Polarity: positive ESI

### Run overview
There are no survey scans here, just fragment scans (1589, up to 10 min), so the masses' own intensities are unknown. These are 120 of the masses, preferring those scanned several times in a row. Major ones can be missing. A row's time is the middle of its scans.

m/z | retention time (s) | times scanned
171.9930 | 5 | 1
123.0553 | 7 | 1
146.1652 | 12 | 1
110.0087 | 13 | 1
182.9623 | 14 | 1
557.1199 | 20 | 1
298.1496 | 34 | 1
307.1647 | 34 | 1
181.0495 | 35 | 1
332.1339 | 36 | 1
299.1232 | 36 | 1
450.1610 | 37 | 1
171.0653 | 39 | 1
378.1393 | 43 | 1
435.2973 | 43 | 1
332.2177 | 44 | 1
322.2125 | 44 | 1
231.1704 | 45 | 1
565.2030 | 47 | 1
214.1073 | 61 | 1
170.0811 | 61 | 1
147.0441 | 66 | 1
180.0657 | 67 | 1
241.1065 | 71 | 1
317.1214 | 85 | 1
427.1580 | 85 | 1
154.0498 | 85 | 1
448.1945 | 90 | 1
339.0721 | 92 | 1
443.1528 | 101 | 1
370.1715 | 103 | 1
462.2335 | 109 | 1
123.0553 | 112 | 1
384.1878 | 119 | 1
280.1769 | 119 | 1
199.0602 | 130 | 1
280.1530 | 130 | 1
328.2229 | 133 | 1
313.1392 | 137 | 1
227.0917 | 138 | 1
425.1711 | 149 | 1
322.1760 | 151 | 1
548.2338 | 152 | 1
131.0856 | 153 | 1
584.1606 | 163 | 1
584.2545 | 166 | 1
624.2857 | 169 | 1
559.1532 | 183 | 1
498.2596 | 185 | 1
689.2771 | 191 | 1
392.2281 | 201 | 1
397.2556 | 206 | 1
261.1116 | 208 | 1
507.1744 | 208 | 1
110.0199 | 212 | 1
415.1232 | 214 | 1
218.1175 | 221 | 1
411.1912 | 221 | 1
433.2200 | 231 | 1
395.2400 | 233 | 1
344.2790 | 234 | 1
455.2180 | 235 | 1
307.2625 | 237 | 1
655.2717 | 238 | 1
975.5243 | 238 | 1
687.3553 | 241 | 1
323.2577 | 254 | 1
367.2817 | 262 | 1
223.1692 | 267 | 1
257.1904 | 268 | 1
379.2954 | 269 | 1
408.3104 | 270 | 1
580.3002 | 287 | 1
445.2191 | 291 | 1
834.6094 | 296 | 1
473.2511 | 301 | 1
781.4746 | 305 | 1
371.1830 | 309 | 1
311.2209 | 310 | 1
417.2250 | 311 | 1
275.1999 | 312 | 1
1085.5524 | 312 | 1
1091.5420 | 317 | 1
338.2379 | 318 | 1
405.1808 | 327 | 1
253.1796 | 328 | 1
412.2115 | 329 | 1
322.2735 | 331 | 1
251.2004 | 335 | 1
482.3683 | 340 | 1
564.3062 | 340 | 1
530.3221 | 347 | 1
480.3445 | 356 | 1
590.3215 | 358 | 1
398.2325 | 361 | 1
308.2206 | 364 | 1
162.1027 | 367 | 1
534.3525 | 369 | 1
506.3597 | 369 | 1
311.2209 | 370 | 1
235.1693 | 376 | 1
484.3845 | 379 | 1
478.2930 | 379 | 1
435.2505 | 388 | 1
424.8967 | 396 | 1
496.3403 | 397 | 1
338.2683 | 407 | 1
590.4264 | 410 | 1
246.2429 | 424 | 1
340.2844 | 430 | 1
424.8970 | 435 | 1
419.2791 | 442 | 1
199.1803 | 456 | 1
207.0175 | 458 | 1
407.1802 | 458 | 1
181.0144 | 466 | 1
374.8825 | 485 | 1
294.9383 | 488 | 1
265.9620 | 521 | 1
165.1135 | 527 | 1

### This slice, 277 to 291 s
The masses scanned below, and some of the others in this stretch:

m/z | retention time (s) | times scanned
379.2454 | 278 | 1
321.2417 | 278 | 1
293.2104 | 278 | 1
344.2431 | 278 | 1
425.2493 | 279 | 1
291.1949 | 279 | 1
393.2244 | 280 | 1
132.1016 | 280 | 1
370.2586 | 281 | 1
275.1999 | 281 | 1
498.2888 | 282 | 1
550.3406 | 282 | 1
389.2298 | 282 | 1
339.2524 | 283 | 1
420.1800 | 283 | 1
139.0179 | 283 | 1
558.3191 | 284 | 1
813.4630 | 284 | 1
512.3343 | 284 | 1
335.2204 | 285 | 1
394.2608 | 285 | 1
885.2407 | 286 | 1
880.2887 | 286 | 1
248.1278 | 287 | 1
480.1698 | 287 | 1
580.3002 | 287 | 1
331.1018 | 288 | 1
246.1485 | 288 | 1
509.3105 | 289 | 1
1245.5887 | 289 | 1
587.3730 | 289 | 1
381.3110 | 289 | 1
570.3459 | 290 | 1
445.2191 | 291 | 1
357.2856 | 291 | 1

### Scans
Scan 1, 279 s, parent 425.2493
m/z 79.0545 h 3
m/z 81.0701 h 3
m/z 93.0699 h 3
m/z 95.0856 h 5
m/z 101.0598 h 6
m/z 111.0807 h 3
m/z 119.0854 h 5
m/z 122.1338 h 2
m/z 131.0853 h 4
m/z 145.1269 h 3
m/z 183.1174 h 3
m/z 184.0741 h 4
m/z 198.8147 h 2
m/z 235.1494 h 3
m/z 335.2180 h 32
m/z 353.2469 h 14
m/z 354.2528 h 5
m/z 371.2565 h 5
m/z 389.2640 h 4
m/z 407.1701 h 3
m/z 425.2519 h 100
Low-mass fragments fit 131.0853 C10H11+, 119.0854 C9H11+, 111.0807 C7H11O+, 101.0598 C5H9O2+, 95.0856 C7H11+, 93.0699 C7H9+, 81.0701 C6H9+, 79.0545 C6H7+.

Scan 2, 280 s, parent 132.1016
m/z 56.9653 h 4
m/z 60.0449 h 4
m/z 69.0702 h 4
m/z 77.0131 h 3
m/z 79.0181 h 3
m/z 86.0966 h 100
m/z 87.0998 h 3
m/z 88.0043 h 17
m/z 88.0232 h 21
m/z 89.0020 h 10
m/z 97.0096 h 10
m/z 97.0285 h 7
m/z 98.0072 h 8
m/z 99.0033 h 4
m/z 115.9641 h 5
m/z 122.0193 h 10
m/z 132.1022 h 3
C6H14NO2+; most likely C6H13NO2 as [M+H]+. No structure assigned. Estimated probability 0.97. Class: Carboxylic acids and derivatives.
Fragment ions: 132.1022 precursor; 86.0966 C5H12N+ (loss of CH2O2); 69.0702 C5H9+ (loss of CH5NO2)
Candidates for C6H13NO2 [M+H]+, with the chance of each: Leucine, CC(C)CC(N)C(=O)O (0.49); Isoleucine, CCC(C)C(N)C(=O)O (0.08); Norleucine, CCCCC(N)C(=O)O (0.03); not listed (0.40)

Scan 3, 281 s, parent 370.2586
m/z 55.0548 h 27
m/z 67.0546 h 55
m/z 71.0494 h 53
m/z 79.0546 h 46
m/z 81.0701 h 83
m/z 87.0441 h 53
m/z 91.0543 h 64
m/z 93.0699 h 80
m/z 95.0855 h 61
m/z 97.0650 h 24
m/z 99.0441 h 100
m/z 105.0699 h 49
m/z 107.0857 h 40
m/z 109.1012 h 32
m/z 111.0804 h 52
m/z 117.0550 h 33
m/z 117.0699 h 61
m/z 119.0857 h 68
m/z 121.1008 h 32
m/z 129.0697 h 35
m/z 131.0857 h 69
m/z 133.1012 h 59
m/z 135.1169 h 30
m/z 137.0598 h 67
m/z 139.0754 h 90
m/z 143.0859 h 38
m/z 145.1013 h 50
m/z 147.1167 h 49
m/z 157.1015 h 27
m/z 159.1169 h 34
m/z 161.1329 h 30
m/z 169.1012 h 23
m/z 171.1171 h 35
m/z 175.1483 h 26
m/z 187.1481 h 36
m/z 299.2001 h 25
The ion is C20H36NO5+. Estimated probability 1.00.
Fragment ions: 299.2001 C20H27O2+; 187.1481 C14H19+; 175.1483 C13H19+; 171.1171 C13H15+; 169.1012 C13H13+; 161.1329 C12H17+; 159.1169 C12H15+; 157.1015 C12H13+; 147.1167 C11H15+; 145.1013 C11H13+; 143.0859 C11H11+; 139.0754 C8H11O2+; 137.0598 C8H9O2+; 135.1169 C10H15+; 133.1012 C10H13+; 131.0857 C10H11+; 129.0697 C10H9+; 121.1008 C9H13+; 119.0857 C9H11+; 117.0699 C9H9+; 117.0550 C5H9O3+; 111.0804 C7H11O+; 109.1012 C8H13+; 107.0857 C8H11+; 105.0699 C8H9+; 99.0441 C5H7O2+; 97.0650 C6H9O+; 95.0855 C7H11+; 93.0699 C7H9+; 91.0543 C7H7+; 87.0441 C4H7O2+; 81.0701 C6H9+; 79.0546 C6H7+; 71.0494 C4H7O+; 67.0546 C5H7+; 55.0548 C4H7+

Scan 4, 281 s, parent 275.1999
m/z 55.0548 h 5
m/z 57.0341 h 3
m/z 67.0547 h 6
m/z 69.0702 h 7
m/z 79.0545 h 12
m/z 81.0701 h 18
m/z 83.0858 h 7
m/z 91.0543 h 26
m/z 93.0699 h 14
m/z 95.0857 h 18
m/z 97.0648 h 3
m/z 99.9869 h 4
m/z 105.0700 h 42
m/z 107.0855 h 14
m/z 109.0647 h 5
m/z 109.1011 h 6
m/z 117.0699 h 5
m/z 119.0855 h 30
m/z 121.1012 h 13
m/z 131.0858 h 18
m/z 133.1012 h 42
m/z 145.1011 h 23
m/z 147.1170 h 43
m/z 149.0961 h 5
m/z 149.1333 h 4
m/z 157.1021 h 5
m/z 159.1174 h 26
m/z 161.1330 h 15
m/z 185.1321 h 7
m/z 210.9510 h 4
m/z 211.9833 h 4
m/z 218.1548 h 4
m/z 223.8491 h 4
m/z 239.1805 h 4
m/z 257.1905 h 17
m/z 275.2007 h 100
The ion is C18H27O2+. Estimated probability 1.00. Class: Fatty Acyls.
Fragment ions: 275.2007 precursor; 257.1905 C18H25O+ (loss of H2O); 239.1805 C18H23+ (loss of 2 H2O); 185.1321 C14H17+ (loss of C4H10O2); 161.1330 C12H17+; 159.1174 C12H15+; 157.1021 C12H13+; 149.1333 C11H17+; 149.0961 C10H13O+; 147.1170 C11H15+; 145.1011 C11H13+; 133.1012 C10H13+; 131.0858 C10H11+; 121.1012 C9H13+; 119.0855 C9H11+; 117.0699 C9H9+; 109.1011 C8H13+; 109.0647 C7H9O+; 107.0855 C8H11+; 105.0700 C8H9+; 97.0648 C6H9O+; 95.0857 C7H11+; 93.0699 C7H9+; 91.0543 C7H7+; 83.0858 C6H11+; 81.0701 C6H9+; 79.0545 C6H7+; 69.0702 C5H9+; 67.0547 C5H7+; 57.0341 C3H5O+; 55.0548 C4H7+

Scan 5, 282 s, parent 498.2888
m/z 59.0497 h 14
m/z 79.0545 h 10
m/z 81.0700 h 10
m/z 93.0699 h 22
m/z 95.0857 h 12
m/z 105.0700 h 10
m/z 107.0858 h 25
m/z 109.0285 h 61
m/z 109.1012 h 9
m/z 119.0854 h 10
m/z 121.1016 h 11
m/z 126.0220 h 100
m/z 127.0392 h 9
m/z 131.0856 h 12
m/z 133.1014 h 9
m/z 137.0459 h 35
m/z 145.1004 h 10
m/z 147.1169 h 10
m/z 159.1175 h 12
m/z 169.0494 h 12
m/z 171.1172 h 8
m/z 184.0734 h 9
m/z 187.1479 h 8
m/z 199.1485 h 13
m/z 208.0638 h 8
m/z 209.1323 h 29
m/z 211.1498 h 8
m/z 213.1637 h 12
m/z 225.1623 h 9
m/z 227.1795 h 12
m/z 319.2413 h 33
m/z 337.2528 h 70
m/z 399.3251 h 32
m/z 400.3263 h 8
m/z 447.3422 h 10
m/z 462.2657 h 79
The ion is C26H44NO6S+. Estimated probability 1.00.
Fragment ions: 462.2657 C26H40NO4S+ (loss of 2 H2O); 337.2528 C24H33O+; 319.2413 C24H31+; 227.1795 C17H23+; 213.1637 C16H21+; 209.1323 C16H17+; 208.0638 C7H14NO4S+; 199.1485 C15H19+; 187.1479 C14H19+; 171.1172 C13H15+; 169.0494 C8H9O4+; 159.1175 C12H15+; 147.1169 C11H15+; 145.1004 C11H13+; 133.1014 C10H13+; 131.0856 C10H11+; 127.0392 C6H7O3+; 126.0220 C2H8NO3S+; 121.1016 C9H13+; 119.0854 C9H11+; 109.1012 C8H13+; 109.0285 C6H5O2+; 107.0858 C8H11+; 105.0700 C8H9+; 95.0857 C7H11+; 93.0699 C7H9+; 81.0700 C6H9+; 79.0545 C6H7+; 59.0497 C3H7O+

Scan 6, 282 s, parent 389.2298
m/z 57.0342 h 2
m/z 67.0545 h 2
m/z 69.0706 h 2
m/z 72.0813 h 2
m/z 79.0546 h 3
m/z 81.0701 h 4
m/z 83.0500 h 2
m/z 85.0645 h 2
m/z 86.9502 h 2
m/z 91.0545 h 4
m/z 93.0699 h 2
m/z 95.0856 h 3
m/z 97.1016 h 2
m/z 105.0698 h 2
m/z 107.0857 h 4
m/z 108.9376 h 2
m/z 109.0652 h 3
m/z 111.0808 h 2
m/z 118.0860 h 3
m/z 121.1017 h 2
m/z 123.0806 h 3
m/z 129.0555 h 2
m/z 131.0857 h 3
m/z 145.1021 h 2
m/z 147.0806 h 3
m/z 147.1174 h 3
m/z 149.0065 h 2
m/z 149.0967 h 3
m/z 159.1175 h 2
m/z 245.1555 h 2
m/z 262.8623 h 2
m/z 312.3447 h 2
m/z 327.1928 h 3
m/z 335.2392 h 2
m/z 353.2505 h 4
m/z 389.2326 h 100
C21H34NaO5+; most likely C21H34O5 as [M+Na]+. No structure assigned. Estimated probability 0.91.
Fragment ions: 389.2326 precursor; 327.1928 C19H28NaO3+ (loss of C2H6O2); 159.1175 C12H15+; 149.0967 C10H13O+; 147.1174 C11H15+; 147.0806 C10H11O+; 145.1021 C11H13+; 131.0857 C10H11+; 129.0555 C6H9O3+; 123.0806 C8H11O+; 121.1017 C9H13+; 111.0808 C7H11O+; 109.0652 C7H9O+; 107.0857 C8H11+; 105.0698 C8H9+; 97.1016 C7H13+; 95.0856 C7H11+; 93.0699 C7H9+; 91.0545 C7H7+; 85.0645 C5H9O+; 83.0500 C5H7O+; 81.0701 C6H9+; 79.0546 C6H7+; 69.0706 C5H9+; 67.0545 C5H7+; 57.0342 C3H5O+

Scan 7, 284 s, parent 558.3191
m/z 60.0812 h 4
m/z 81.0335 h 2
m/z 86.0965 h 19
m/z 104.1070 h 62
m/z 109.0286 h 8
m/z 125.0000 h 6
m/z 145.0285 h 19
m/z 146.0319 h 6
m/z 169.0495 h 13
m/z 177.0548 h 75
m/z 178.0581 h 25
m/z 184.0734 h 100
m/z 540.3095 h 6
Tentatively the lipid LPC 20:5;O (C28H48NO8P, [M+H]+). Estimated probability 0.62.
Fragment ions: 540.3095 C28H47NO7P+ (loss of H2O); 184.0734 C5H15NO4P+; 177.0548 C10H9O3+; 169.0495 C8H9O4+; 145.0285 C9H5O2+; 125.0000 C2H6O4P+; 109.0286 C6H5O2+; 104.1070 C5H14NO+; 86.0965 C5H12N+; 60.0812 C3H10N+

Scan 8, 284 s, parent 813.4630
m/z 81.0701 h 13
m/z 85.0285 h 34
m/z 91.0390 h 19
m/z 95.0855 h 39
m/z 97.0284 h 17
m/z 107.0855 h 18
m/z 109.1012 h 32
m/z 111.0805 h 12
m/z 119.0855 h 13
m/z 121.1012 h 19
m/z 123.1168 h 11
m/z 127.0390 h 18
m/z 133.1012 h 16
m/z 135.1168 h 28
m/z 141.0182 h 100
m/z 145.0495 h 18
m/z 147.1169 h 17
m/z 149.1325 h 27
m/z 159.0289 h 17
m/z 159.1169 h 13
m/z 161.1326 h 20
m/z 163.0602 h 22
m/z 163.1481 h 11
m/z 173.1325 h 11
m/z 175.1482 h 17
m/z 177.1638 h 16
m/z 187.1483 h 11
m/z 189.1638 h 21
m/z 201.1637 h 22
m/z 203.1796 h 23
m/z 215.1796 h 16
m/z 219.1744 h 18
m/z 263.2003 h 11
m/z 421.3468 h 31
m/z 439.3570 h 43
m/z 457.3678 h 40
[M+H]+ of C42H68O15; a weak lead is Kudzusaponin SA1, CC1(C)CC2C3=CCC4C5(C)CCC(OC6OC(C(=O)O)C(O)C(O)C6OC6OC(CO)C(O)C(O)C6O)C(C)(CO)C5CCC4(C)C3(C)CCC2(C)C(O)C1O or something close to it. Estimated probability 0.52.
Fragment ions: 457.3678 C30H49O3+; 439.3570 C30H47O2+; 421.3468 C30H45O+; 263.2003 C17H27O2+; 219.1744 C15H23O+; 215.1796 C16H23+; 203.1796 C15H23+; 201.1637 C15H21+; 189.1638 C14H21+; 187.1483 C14H19+; 177.1638 C13H21+; 175.1482 C13H19+; 173.1325 C13H17+; 163.1481 C12H19+; 163.0602 C6H11O5+; 161.1326 C12H17+; 159.1169 C12H15+; 159.0289 C6H7O5+; 149.1325 C11H17+; 147.1169 C11H15+; 145.0495 C6H9O4+; 141.0182 C6H5O4+; 135.1168 C10H15+; 133.1012 C10H13+; 127.0390 C6H7O3+; 123.1168 C9H15+; 121.1012 C9H13+; 119.0855 C9H11+; 111.0805 C7H11O+; 109.1012 C8H13+; 107.0855 C8H11+; 97.0284 C5H5O2+; 95.0855 C7H11+; 91.0390 C3H7O3+; 85.0285 C4H5O2+; 81.0701 C6H9+

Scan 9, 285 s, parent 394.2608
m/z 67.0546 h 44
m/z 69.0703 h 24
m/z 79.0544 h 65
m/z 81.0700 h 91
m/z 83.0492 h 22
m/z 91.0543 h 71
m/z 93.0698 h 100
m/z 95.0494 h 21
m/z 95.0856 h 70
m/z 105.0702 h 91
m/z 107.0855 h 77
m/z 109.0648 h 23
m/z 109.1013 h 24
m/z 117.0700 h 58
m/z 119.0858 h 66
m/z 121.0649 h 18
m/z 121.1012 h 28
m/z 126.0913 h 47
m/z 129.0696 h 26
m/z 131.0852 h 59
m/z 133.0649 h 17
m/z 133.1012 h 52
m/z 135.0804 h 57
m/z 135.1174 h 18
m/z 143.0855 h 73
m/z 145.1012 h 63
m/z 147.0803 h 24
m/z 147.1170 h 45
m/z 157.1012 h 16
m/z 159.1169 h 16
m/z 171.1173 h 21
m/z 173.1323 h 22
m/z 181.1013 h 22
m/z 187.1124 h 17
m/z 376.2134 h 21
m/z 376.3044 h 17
The ion is C22H36NO5+. Estimated probability 1.00.
Fragment ions: 187.1124 C13H15O+; 181.1013 C14H13+; 173.1323 C13H17+; 171.1173 C13H15+; 159.1169 C12H15+; 157.1012 C12H13+; 147.1170 C11H15+; 147.0803 C10H11O+; 145.1012 C11H13+; 143.0855 C11H11+; 135.1174 C10H15+; 135.0804 C9H11O+; 133.1012 C10H13+; 133.0649 C9H9O+; 131.0852 C10H11+; 129.0696 C10H9+; 121.1012 C9H13+; 121.0649 C8H9O+; 119.0858 C9H11+; 117.0700 C9H9+; 109.1013 C8H13+; 109.0648 C7H9O+; 107.0855 C8H11+; 105.0702 C8H9+; 95.0856 C7H11+; 95.0494 C6H7O+; 93.0698 C7H9+; 91.0543 C7H7+; 83.0492 C5H7O+; 81.0700 C6H9+; 79.0544 C6H7+; 69.0703 C5H9+; 67.0546 C5H7+

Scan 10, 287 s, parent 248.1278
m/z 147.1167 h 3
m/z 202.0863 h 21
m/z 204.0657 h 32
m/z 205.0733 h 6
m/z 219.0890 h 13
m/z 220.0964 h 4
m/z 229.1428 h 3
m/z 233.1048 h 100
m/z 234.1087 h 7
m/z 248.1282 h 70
C14H18NO3+; most likely C14H17NO3 as [M+H]+. No structure assigned. Estimated probability 0.97.
Fragment ions: 248.1282 precursor; 233.1048 C13H15NO3+•; 220.0964 C12H14NO3+ (loss of C2H4); 219.0890 C12H13NO3+•; 204.0657 C11H10NO3+ (loss of C3H8); 202.0863 C12H12NO2+ (loss of C2H6O)

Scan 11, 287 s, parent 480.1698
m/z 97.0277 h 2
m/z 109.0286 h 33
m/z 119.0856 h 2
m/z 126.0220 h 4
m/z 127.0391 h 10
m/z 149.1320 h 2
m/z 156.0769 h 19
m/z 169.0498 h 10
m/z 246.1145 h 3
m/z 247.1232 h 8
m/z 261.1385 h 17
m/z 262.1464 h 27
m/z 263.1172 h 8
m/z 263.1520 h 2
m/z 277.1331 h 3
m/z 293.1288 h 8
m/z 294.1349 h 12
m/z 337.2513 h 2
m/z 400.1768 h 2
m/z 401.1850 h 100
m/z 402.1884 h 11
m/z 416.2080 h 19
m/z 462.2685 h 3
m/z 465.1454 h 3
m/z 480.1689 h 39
Best ion formula, uncertain: C24H26N5O4S+. Estimated probability 0.55.
Fragment ions: 480.1689 precursor; 416.2080 C24H26N5O2+ (loss of O2S); 401.1850 C23H23N5O2+•; 294.1349 C16H16N5O+; 169.0498 C8H9O4+; 156.0769 C6H10N3O2+; 127.0391 C6H7O3+; 109.0286 C6H5O2+

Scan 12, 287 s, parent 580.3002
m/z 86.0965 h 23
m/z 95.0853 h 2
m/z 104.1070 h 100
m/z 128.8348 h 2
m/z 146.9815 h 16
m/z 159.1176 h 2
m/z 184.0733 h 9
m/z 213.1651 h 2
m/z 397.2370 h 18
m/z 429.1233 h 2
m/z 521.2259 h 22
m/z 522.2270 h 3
Appears at about the same time as scan 7, and together they fit one molecule, C28H48NO8P, as [M+H]+ there and [M+Na]+ here. The ion is then C28H48NNaO8P+.
Fragment ions: 521.2259 C25H39NaO8P+ (loss of C3H9N); 146.9815 C2H5NaO4P+; 104.1070 C5H14NO+; 86.0965 C5H12N+

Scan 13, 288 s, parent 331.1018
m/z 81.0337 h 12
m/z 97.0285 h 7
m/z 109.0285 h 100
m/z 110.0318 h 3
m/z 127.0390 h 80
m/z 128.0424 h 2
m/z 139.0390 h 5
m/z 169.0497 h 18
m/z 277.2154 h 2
The ion is C14H19O9+. Estimated probability 1.00.
Fragment ions: 169.0497 C8H9O4+; 139.0390 C7H7O3+; 127.0390 C6H7O3+; 109.0285 C6H5O2+; 97.0285 C5H5O2+; 81.0337 C5H5O+
Candidates for C14H20O10 [M+H-H2O]+, with the chance of each: CC(=O)OCC1OC(O)C(OC(C)=O)C(OC(C)=O)C1OC(C)=O (0.18); not listed (0.82)

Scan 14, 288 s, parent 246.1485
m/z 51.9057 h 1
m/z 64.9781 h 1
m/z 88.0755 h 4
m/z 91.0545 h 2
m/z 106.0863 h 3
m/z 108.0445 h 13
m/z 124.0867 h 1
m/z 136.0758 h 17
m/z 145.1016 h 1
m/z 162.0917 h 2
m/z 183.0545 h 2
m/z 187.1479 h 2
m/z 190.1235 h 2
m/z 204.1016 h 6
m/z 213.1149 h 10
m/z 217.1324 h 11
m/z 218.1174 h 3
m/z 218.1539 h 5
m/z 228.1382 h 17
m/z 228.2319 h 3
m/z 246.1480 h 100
The ion is C15H20NO2+. Estimated probability 0.95.
Fragment ions: 246.1480 precursor; 228.1382 C15H18NO+ (loss of H2O); 218.1539 C14H20NO+ (loss of CO); 218.1174 C13H16NO2+ (loss of C2H4); 213.1149 C14H15NO+•; 204.1016 C12H14NO2+ (loss of C3H6); 190.1235 C12H16NO+ (loss of C3H4O); 187.1479 C14H19+ (loss of CHNO2); 162.0917 C10H12NO+ (loss of C5H8O); 145.1016 C11H13+; 136.0758 C8H10NO+; 108.0445 C6H6NO+; 106.0863 C4H12NO2+; 91.0545 C7H7+; 88.0755 C4H10NO+
Candidates for C15H19NO2 [M+H]+, with the chance of each: N-(4-ethoxyphenyl)cyclohex-3-ene-1-carboxamide, CCOc1ccc(NC(=O)C2CC=CCC2)cc1 (0.10); N-(4-ethoxyphenyl)hept-5-ynamide, CC#CCCCC(=O)Nc1ccc(OCC)cc1 (0.03); not listed (0.87)

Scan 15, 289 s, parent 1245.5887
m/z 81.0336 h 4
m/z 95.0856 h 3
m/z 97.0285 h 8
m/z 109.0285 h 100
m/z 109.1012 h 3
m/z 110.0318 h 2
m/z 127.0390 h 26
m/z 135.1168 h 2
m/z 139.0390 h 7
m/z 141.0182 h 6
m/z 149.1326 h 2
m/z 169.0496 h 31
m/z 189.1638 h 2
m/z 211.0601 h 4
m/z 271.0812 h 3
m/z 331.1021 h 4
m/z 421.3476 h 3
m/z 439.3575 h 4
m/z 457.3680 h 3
[M+H]+ of C60H92O27; a weak lead is Soyasaponin Ah, CC(=O)OCC1OC(OC2C(O)COC(OC3C(O)C(C)(C)CC4C5=CCC6C7(C)CCC(OC8OC(C(=O)O)C(O)C(O)C8OC8OCC(O)C(O)C8O)C(C)(CO)C7CCC6(C)C5(C)CCC43C)C2O)C(OC(C)=O)C(OC(C)=O)C1OC(C)=O or something close to it. Estimated probability 0.51.
Fragment ions: 331.1021 C14H19O9+; 169.0496 C8H9O4+; 141.0182 C6H5O4+; 139.0390 C7H7O3+; 127.0390 C6H7O3+; 109.0285 C6H5O2+; 97.0285 C5H5O2+

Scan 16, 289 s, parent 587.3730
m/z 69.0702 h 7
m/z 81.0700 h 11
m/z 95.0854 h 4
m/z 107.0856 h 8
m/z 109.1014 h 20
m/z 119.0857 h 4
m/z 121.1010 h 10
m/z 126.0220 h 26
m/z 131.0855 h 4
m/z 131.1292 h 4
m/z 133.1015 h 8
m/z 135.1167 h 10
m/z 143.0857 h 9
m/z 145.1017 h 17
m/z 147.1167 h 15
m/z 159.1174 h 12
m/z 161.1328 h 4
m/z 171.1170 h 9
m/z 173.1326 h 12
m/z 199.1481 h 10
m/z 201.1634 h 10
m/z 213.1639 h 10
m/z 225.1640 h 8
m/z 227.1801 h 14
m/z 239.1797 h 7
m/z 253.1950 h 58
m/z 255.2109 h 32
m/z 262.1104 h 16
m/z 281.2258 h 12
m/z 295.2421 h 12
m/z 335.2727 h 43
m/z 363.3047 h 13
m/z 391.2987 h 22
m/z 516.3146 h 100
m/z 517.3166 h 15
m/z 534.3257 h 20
C30H55N2O7S+; most likely C30H51NO7S as [M+NH4]+. No structure assigned. Estimated probability 0.94.
Fragment ions: 534.3257 C30H48NO5S+ (loss of 2 H2O + NH3); 516.3146 C30H46NO4S+; 335.2727 C17H39N2O2S+; 295.2421 C22H31+; 281.2258 C21H29+; 262.1104 C11H20NO4S+; 255.2109 C19H27+; 253.1950 C19H25+; 239.1797 C18H23+; 227.1801 C17H23+; 225.1640 C17H21+; 213.1639 C16H21+; 201.1634 C15H21+; 199.1481 C15H19+; 173.1326 C13H17+; 171.1170 C13H15+; 161.1328 C12H17+; 159.1174 C12H15+; 147.1167 C11H15+; 145.1017 C11H13+; 143.0857 C11H11+; 135.1167 C10H15+; 133.1015 C10H13+; 131.0855 C10H11+; 126.0220 C2H8NO3S+; 121.1010 C9H13+; 119.0857 C9H11+; 109.1014 C8H13+; 107.0856 C8H11+; 95.0854 C7H11+; 81.0700 C6H9+; 69.0702 C5H9+

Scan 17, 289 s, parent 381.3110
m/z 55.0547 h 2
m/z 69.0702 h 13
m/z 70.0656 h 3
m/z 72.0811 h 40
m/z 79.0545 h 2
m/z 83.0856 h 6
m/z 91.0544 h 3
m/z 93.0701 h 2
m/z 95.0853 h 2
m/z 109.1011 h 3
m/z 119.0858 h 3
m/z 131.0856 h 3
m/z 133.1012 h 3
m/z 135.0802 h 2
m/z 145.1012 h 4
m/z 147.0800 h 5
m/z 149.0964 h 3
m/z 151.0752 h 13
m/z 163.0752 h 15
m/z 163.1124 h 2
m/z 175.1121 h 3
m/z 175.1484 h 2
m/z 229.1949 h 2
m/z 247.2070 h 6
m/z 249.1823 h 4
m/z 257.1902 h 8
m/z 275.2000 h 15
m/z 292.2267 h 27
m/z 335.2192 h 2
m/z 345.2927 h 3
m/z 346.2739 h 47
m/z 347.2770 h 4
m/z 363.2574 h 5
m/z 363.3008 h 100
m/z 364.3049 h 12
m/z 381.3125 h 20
C22H41N2O3+; most likely C22H40N2O3 as [M+H]+. No structure assigned. Estimated probability 0.94.
Fragment ions: 381.3125 precursor; 363.3008 C22H39N2O2+ (loss of H2O); 346.2739 C22H36NO2+ (loss of H2O + NH3); 292.2267 C18H30NO2+ (loss of C4H11NO); 247.2070 C17H27O+; 163.0752 C10H11O2+; 151.0752 C9H11O2+; 147.0800 C10H11O+; 83.0856 C6H11+; 72.0811 C4H10N+; 69.0702 C5H9+

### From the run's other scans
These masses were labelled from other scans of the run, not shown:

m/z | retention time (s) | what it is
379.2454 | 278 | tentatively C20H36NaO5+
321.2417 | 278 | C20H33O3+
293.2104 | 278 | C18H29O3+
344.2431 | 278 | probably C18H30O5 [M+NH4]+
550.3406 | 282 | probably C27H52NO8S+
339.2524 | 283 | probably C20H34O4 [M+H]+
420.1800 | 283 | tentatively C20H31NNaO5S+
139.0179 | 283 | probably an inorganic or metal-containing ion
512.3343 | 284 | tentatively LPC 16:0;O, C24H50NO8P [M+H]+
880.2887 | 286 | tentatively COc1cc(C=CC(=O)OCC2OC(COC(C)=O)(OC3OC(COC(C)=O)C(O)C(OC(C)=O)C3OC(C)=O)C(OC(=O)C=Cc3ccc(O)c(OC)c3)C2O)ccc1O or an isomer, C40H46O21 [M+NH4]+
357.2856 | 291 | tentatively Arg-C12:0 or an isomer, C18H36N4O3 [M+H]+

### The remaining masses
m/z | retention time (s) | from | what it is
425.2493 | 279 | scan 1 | unknown
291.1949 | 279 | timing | probably [M+H-2H2O]+ of the molecule that gives 344.2431 (C18H30O5)
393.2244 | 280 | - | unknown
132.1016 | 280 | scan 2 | probably C6H13NO2 [M+H]+
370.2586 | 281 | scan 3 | C20H36NO5+
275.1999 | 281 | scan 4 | C18H27O2+
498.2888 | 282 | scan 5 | C26H44NO6S+
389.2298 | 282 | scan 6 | probably C21H34O5 [M+Na]+
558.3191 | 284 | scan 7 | tentatively LPC 20:5;O, C28H48NO8P [M+H]+
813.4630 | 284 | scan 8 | tentatively Kudzusaponin SA1 or an isomer, C42H68O15 [M+H]+
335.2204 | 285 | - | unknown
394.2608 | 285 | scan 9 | C22H36NO5+
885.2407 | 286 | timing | probably [M+Na]+ of the molecule that gives 880.2887 (C40H46O21)
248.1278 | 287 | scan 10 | probably C14H17NO3 [M+H]+
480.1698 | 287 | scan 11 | tentatively C24H26N5O4S+
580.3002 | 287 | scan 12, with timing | probably [M+Na]+ of the molecule that gives 558.3191 (tentatively LPC 20:5;O)
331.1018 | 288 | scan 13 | C14H19O9+
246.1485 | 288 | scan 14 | C15H20NO2+
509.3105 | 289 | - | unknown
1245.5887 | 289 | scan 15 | tentatively Soyasaponin Ah or an isomer, C60H92O27 [M+H]+
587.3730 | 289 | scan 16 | probably C30H51NO7S [M+NH4]+
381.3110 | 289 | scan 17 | probably C22H40N2O3 [M+H]+
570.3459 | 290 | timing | probably [M+H]+ of the molecule that gives 587.3730 (C30H51NO7S)
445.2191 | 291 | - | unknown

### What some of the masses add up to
- At 278 s, 2 masses probably come from one molecule, C18H30O5: 344.2431 [M+NH4]+ and 291.1949 [M+H-2H2O]+.
- At 284 s, 2 masses probably come from one molecule, tentatively LPC 20:5;O (C28H48NO8P): 558.3191 [M+H]+ and 580.3002 [M+Na]+.
- At 286 s, 2 masses probably come from one molecule, tentatively COc1cc(C=CC(=O)OCC2OC(COC(C)=O)(OC3OC(COC(C)=O)C(O)C(OC(C)=O)C3OC(C)=O)C(OC(=O)C=Cc3ccc(O)c(OC)c3)C2O)ccc1O or an isomer (C40H46O21): 880.2887 [M+NH4]+ and 885.2407 [M+Na]+.
- At 289 s, 2 masses probably come from one molecule, C30H51NO7S: 587.3730 [M+NH4]+ and 570.3459 [M+H]+.